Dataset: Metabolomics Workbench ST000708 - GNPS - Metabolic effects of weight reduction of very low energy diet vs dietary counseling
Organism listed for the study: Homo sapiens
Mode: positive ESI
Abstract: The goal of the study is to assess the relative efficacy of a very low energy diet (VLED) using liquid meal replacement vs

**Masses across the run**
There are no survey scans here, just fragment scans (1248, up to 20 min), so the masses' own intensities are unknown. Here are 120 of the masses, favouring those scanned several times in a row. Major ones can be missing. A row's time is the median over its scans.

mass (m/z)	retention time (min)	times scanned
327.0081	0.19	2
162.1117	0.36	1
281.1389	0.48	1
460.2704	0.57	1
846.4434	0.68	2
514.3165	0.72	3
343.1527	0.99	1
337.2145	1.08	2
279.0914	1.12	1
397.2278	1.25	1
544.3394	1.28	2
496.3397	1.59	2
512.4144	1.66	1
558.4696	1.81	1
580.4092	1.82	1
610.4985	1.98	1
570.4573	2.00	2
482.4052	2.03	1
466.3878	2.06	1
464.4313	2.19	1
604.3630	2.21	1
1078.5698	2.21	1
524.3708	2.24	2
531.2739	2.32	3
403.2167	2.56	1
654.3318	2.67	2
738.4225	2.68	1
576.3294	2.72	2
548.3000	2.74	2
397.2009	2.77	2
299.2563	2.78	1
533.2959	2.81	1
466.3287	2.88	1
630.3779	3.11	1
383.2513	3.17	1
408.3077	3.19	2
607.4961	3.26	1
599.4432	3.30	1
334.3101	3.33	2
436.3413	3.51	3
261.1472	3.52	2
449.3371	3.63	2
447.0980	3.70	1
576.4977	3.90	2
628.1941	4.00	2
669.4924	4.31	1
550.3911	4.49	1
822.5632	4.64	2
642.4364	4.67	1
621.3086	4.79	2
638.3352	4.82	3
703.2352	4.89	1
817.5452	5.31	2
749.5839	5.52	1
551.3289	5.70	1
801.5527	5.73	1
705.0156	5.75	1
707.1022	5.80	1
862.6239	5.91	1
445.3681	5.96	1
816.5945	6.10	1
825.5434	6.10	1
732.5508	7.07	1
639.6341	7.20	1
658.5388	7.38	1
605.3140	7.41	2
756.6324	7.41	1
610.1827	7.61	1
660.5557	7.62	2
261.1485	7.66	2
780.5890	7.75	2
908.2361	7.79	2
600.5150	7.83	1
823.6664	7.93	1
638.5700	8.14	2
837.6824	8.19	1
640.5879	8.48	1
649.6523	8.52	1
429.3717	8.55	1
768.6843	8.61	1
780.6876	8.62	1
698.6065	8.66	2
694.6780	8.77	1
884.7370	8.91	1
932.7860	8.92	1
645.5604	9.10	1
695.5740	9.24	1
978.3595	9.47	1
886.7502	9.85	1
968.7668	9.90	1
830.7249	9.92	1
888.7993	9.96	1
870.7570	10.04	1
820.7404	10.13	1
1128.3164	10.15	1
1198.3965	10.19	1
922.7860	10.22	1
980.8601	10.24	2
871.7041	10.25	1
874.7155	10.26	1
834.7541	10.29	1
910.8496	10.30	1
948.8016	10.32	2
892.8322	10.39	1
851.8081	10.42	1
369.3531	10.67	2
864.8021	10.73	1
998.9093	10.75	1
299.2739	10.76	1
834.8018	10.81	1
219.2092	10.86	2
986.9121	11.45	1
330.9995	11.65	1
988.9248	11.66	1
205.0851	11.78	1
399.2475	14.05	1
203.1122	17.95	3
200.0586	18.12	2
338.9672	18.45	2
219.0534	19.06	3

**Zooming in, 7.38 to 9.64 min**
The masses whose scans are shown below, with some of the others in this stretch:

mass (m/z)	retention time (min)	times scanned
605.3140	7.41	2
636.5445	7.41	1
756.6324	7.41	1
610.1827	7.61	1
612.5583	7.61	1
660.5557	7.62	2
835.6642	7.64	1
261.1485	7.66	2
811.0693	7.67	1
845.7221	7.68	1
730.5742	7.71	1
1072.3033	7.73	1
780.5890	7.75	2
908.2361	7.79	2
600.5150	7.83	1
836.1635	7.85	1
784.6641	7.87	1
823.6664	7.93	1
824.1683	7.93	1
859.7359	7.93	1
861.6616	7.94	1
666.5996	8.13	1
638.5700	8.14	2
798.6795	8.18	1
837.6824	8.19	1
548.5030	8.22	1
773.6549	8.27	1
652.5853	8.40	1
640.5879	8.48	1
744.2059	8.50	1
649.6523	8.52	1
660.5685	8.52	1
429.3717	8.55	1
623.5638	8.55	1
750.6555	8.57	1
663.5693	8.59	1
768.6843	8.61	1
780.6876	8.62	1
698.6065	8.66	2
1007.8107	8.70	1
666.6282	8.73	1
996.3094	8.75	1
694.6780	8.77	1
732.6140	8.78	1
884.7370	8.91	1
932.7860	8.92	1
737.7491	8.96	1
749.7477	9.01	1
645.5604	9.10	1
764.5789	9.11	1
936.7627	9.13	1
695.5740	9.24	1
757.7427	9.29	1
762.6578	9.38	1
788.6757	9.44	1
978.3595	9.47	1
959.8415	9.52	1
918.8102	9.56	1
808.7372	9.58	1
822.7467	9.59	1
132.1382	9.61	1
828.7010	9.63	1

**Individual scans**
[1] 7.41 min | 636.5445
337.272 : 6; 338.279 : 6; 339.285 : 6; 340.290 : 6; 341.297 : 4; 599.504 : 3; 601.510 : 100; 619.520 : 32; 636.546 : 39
Mass differences fit NH3 to 619.520, H2O + NH3 to 601.510.

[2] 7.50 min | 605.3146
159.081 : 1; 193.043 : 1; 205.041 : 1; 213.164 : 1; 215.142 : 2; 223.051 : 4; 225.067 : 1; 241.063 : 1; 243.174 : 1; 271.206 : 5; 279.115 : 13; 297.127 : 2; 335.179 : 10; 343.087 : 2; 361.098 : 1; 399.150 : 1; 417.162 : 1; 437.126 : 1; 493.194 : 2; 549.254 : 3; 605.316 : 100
Bis (2,4-di-tert-butylphenyl) pentaerythritol diphosphite, C33H50O6P2, [M+H]+, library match (level 2). SMILES CC(C)(C)c1ccc(OP2OCC3(CO2)COP(Oc2ccc(C(C)(C)C)cc2C(C)(C)C)OC3)c(C(C)(C)C)c1 A positional isomer or stereoisomer could give the same spectrum.
Assigned peaks: m/z 159.081 C11H11O+; m/z 213.164 C16H21+; m/z 215.142 C15H19O+; m/z 243.174 C17H23O+; m/z 271.206 C19H27O+; m/z 335.179 C19H28O3P+; m/z 605.316 precursor

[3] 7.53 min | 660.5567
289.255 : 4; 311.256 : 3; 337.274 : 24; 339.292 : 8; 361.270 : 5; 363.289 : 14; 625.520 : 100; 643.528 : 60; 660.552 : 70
diacylglycerol; DG 38:5; C41H70O5; [M+NH4]+.
Assigned peaks: m/z 337.274 C21H37O3+; m/z 339.292 C21H39O3+; m/z 363.289 C23H39O3+; m/z 625.520 C41H69O4+; m/z 643.528 C41H71O5+; m/z 660.552 precursor

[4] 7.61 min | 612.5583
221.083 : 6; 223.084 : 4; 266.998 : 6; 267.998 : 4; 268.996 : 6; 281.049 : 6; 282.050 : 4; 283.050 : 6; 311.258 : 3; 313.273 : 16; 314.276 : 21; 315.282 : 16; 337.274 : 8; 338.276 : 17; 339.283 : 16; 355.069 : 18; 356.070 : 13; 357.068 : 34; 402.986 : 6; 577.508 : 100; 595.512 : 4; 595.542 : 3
Tentative composition C37H74NO5+.

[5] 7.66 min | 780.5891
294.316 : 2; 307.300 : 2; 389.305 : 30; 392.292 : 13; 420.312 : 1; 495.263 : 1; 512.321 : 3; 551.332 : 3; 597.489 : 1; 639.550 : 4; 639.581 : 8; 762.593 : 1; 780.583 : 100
Tentative: PE O-40:5 (C45H82NO7P, [M+H]+). Compound class: ether phosphatidylethanolamine.
Assigned peaks: m/z 294.316 C20H40N+; m/z 307.300 C21H39O+; m/z 389.305 C25H41O3+; m/z 780.583 precursor

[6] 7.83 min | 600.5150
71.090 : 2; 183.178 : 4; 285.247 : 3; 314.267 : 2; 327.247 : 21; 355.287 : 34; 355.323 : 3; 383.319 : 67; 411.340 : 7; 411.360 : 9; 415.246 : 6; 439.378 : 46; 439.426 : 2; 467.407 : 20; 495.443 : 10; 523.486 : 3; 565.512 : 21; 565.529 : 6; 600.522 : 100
The ion is C35H70NO6+.

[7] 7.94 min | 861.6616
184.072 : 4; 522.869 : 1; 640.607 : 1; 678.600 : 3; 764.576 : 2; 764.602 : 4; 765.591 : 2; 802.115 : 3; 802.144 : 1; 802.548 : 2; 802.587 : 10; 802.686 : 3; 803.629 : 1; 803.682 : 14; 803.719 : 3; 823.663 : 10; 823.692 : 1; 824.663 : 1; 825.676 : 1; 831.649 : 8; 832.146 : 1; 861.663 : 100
Mass differences fit CH2O to 831.649, C3H9N to 802.587.

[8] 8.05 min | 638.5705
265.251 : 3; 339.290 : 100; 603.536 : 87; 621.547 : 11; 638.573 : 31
The fragments point to diacylglycerol: DG 18:1_18:1, C39H72O5, [M+NH4]+. Chain lengths come from the fragments; sn-positions and double-bond positions are open.
Assigned peaks: m/z 339.290 C21H39O3+; m/z 603.536 C39H71O4+; m/z 621.547 C39H73O5+; m/z 638.573 precursor

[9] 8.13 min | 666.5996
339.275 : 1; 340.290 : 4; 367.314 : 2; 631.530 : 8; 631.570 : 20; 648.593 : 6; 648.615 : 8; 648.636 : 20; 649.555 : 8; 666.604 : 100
Tentative composition C41H80NO5+.

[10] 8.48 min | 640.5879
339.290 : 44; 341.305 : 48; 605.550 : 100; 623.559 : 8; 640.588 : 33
[M+NH4]+ of DG 18:0_18:1, C39H74O5 (rule-based lipid annotation). Chain lengths come from the fragments; sn-positions and double-bond positions are open.
Assigned peaks: m/z 339.290 C21H39O3+; m/z 341.305 C21H41O3+; m/z 605.550 C39H73O4+; m/z 623.559 C39H75O5+; m/z 640.588 precursor

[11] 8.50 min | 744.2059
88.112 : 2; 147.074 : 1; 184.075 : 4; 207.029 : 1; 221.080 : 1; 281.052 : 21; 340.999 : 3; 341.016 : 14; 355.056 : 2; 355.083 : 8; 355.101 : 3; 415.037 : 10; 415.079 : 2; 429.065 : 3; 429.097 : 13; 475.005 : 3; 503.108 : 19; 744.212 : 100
Reads as siloxane background ion. Confidence 0.95.

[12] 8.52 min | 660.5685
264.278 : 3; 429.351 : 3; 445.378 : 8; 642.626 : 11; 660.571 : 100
The ion is C40H79KNO3+. Another ion of the same compound would help confirm this.

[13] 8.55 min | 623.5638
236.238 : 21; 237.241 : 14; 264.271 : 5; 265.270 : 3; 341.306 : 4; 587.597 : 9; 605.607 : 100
Elutes with scan 10, and the two masses fit one molecule, C39H74O5, as [M+NH4]+ there and [M+H]+ here. So this ion is probably C39H75O5+.

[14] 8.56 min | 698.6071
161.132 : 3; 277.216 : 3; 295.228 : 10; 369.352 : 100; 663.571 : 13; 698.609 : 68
Ion C45H80NO4+, likely [M+NH4]+ of C45H76O4; structure open. Confidence 0.99.
Assigned peaks: m/z 295.228 C18H31O3+; m/z 369.352 C27H45+; m/z 663.571 C45H75O3+; m/z 698.609 precursor

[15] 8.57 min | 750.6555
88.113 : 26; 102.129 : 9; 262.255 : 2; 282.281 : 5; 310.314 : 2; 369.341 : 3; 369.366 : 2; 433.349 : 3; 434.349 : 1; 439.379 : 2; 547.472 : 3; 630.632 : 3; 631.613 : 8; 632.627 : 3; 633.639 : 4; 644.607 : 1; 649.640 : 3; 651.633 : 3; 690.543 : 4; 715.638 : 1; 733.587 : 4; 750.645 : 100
Fragments with one fitting formula: 102.129 C6H16N+, 88.113 C5H14N+.

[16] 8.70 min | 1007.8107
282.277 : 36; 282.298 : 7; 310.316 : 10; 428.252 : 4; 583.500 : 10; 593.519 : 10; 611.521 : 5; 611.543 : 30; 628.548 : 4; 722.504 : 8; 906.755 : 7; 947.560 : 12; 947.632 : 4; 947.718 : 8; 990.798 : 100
Tentative composition C59H112N2O8P+.

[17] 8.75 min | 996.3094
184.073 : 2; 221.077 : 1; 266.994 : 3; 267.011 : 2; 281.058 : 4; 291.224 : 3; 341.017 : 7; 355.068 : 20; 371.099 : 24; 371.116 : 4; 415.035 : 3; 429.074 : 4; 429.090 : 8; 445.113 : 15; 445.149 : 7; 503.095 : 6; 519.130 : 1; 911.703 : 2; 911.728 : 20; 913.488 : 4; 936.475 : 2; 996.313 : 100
Reads as siloxane background ion. Confidence 0.95.

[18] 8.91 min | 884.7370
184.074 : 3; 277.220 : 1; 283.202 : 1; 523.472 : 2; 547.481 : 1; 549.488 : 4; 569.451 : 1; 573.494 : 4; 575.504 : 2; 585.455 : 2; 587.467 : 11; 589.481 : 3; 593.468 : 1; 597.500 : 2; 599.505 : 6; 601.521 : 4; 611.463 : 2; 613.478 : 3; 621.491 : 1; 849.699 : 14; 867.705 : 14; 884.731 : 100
Tentative composition C55H98NO7+. Confidence 0.74.
Assigned peaks: m/z 523.472 C33H63O4+; m/z 549.488 C35H65O4+; m/z 575.504 C37H67O4+; m/z 585.455 C37H61O5+; m/z 587.467 C37H63O5+; m/z 589.481 C37H65O5+; m/z 599.505 C39H67O4+; m/z 601.521 C39H69O4+; m/z 611.463 C39H63O5+; m/z 849.699 C55H93O6+; m/z 867.705 C55H95O7+; m/z 884.731 precursor

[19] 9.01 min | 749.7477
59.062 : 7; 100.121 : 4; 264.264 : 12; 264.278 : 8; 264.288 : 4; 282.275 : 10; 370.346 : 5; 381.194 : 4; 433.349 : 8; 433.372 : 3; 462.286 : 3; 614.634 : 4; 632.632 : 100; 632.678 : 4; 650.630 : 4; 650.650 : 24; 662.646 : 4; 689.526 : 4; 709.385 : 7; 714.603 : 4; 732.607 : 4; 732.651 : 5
Formula candidates: C48H97N2O3+ 0.19.

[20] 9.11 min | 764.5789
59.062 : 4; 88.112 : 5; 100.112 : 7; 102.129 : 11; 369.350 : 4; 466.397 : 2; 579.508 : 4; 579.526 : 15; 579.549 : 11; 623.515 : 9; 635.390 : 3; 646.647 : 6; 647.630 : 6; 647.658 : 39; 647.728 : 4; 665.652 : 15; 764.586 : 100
Fragments with one fitting formula: 102.129 C6H16N+, 100.112 C6H14N+, 88.112 C5H14N+.

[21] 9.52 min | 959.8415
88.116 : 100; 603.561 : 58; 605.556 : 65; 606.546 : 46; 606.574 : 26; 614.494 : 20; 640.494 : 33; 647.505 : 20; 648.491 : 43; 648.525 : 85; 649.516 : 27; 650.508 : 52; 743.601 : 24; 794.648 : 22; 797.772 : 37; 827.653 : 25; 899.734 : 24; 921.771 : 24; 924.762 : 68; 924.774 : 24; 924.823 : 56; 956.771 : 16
Tentative composition C64H111O5+.

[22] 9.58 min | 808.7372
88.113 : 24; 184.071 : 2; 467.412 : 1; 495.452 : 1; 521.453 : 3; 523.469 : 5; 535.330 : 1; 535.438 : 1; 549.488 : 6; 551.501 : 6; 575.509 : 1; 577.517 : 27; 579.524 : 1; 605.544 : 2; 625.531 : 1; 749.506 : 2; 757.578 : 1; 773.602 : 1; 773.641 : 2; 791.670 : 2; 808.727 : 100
The ion is C50H98NO6+. Confidence 0.96. Likely class: Glycerolipids.
Assigned peaks: m/z 523.469 C33H63O4+; m/z 549.488 C35H65O4+; m/z 551.501 C35H67O4+; m/z 577.517 C37H69O4+

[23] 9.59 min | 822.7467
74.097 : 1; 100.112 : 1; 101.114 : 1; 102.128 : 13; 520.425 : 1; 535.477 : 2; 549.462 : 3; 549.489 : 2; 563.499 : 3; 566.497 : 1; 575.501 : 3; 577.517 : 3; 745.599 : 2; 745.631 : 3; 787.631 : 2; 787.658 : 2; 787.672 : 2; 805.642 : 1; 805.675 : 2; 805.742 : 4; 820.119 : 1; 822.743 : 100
Fragments with one fitting formula: 102.128 C6H16N+, 100.112 C6H14N+, 74.097 C4H12N+.

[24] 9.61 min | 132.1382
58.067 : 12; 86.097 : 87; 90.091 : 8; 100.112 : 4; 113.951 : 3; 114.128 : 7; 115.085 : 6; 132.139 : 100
Tentative composition C7H18NO+. The call may need more than this one scan. Confidence 0.81.
Assigned peaks: m/z 86.097 C5H12N+; m/z 90.091 C4H12NO+; m/z 100.112 C6H14N+; m/z 114.128 C7H16N+; m/z 132.139 precursor
Candidates for C7H17NO [M+H]+, with the chance of each: N-methyl-N-propylpropan-1-amine oxide, CCC[N+](C)([O-])CCC (in silico) 0.10; something else 0.90

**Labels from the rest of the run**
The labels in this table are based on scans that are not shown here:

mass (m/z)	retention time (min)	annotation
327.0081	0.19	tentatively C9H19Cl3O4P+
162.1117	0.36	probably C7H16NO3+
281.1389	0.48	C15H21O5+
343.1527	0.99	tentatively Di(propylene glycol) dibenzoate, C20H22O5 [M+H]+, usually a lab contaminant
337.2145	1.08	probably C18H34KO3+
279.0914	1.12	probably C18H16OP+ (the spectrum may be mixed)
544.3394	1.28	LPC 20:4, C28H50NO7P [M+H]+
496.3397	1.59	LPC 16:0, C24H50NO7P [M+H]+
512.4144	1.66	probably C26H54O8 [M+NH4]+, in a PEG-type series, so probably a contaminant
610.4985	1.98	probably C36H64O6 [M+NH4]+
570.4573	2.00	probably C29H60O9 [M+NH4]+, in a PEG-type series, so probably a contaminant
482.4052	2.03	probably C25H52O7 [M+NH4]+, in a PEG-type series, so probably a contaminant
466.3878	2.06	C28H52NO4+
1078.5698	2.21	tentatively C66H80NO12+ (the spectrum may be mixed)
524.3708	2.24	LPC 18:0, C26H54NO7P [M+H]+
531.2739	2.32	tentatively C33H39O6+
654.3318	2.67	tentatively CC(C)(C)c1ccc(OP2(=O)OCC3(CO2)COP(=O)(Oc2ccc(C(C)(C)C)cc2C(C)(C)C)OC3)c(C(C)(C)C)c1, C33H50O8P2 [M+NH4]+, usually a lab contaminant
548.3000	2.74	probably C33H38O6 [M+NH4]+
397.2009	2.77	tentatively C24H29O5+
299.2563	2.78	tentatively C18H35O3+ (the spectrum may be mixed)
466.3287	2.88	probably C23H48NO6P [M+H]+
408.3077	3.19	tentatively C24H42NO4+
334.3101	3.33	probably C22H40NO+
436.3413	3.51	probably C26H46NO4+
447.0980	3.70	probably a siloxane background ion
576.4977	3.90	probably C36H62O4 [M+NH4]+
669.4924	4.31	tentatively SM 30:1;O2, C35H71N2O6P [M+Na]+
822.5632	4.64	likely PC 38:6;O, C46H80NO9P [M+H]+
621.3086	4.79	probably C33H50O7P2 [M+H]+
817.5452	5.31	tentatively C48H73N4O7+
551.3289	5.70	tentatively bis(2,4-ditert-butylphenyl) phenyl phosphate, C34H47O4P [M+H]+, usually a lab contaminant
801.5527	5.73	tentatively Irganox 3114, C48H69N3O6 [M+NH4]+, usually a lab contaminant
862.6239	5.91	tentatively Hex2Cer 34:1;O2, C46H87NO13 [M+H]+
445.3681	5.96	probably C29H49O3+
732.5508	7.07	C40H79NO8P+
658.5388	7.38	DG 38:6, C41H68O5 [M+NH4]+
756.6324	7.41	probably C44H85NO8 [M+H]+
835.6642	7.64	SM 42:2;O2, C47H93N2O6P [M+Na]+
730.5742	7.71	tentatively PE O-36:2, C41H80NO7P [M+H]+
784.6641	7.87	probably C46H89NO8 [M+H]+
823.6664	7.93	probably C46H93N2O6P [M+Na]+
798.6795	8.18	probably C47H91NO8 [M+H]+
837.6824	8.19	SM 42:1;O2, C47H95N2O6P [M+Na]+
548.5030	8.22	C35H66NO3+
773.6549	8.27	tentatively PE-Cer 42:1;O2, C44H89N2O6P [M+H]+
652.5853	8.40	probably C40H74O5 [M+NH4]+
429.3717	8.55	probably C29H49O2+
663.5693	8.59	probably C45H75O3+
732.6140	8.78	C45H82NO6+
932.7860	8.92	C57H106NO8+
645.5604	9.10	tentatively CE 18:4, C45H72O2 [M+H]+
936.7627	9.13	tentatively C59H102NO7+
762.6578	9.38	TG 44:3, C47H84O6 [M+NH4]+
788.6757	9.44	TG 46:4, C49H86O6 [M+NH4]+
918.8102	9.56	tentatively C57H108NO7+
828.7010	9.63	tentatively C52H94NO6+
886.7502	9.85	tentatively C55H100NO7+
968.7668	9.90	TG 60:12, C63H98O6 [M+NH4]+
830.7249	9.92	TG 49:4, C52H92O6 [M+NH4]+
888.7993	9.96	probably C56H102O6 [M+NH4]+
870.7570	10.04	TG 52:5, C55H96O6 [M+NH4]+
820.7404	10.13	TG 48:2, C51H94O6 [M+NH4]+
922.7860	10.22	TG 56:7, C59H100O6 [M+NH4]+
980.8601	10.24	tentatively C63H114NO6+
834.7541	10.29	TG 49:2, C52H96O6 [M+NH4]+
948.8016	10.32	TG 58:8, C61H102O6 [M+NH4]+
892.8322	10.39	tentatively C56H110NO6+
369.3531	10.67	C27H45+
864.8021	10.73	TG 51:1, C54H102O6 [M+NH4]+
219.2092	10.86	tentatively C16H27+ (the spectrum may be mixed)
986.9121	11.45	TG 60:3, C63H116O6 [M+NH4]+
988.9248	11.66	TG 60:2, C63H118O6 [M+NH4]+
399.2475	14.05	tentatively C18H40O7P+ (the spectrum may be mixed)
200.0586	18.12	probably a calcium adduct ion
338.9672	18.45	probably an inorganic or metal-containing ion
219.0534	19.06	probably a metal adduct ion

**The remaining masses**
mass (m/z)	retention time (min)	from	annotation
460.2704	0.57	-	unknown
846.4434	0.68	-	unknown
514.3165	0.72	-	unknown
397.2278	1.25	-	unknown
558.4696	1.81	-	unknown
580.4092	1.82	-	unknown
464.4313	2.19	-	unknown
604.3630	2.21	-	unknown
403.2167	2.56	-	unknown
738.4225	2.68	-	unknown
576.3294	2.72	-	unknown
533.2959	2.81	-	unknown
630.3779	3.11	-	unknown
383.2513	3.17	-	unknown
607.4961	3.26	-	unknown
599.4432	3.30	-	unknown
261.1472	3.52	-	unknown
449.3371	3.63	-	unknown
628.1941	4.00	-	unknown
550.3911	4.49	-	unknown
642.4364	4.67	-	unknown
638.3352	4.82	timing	probably [M+NH4]+ of the molecule that gives 621.3086 (C33H50O7P2)
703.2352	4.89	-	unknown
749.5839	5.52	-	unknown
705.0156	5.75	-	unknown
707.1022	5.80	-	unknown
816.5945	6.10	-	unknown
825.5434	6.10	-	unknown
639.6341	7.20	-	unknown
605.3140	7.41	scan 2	putatively Bis (2,4-di-tert-butylphenyl) pentaerythritol diphosphite, C33H50O6P2 [M+H]+, usually a lab contaminant
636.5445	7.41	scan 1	unknown
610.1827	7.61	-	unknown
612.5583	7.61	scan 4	tentatively C37H74NO5+
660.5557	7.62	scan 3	DG 38:5, C41H70O5 [M+NH4]+
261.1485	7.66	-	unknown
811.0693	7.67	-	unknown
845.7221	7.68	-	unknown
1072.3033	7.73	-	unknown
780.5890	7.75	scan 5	tentatively PE O-40:5 or an isomer, C45H82NO7P [M+H]+
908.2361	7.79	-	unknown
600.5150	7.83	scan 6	probably C35H70NO6+
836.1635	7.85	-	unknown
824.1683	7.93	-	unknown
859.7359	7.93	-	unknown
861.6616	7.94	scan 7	unknown
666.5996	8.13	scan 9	tentatively C41H80NO5+
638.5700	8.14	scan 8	DG 18:1_18:1, C39H72O5 [M+NH4]+
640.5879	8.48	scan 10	DG 18:0_18:1, C39H74O5 [M+NH4]+
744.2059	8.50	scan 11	probably a siloxane background ion
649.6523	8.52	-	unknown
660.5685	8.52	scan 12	probably C40H79KNO3+
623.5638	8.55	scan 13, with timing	probably [M+H]+ of the molecule that gives 640.5879 (DG 18:0_18:1)
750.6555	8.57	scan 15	unknown
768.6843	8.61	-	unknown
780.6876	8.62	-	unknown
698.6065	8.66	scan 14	probably C45H76O4 [M+NH4]+
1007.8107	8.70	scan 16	tentatively C59H112N2O8P+
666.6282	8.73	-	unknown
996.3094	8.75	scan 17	probably a siloxane background ion
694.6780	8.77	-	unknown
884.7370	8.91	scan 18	tentatively C55H98NO7+
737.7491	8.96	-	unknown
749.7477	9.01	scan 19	unknown
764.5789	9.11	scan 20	unknown
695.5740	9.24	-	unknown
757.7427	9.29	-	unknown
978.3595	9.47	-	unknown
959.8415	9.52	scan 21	tentatively C64H111O5+
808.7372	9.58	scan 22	C50H98NO6+
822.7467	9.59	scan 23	unknown
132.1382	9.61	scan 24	tentatively C7H18NO+
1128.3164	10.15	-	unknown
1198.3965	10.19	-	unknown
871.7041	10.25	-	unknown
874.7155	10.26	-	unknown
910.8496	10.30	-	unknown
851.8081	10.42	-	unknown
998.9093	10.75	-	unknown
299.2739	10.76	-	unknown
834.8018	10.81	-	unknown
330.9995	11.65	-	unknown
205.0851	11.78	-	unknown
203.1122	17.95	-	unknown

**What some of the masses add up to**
- At 4.79 min, 2 masses probably come from one molecule, C33H50O7P2: 621.3086 [M+H]+ and 638.3352 [M+NH4]+.
- At 8.48 min, 2 masses probably come from one molecule, DG 18:0_18:1 (C39H74O5): 640.5879 [M+NH4]+ and 623.5638 [M+H]+.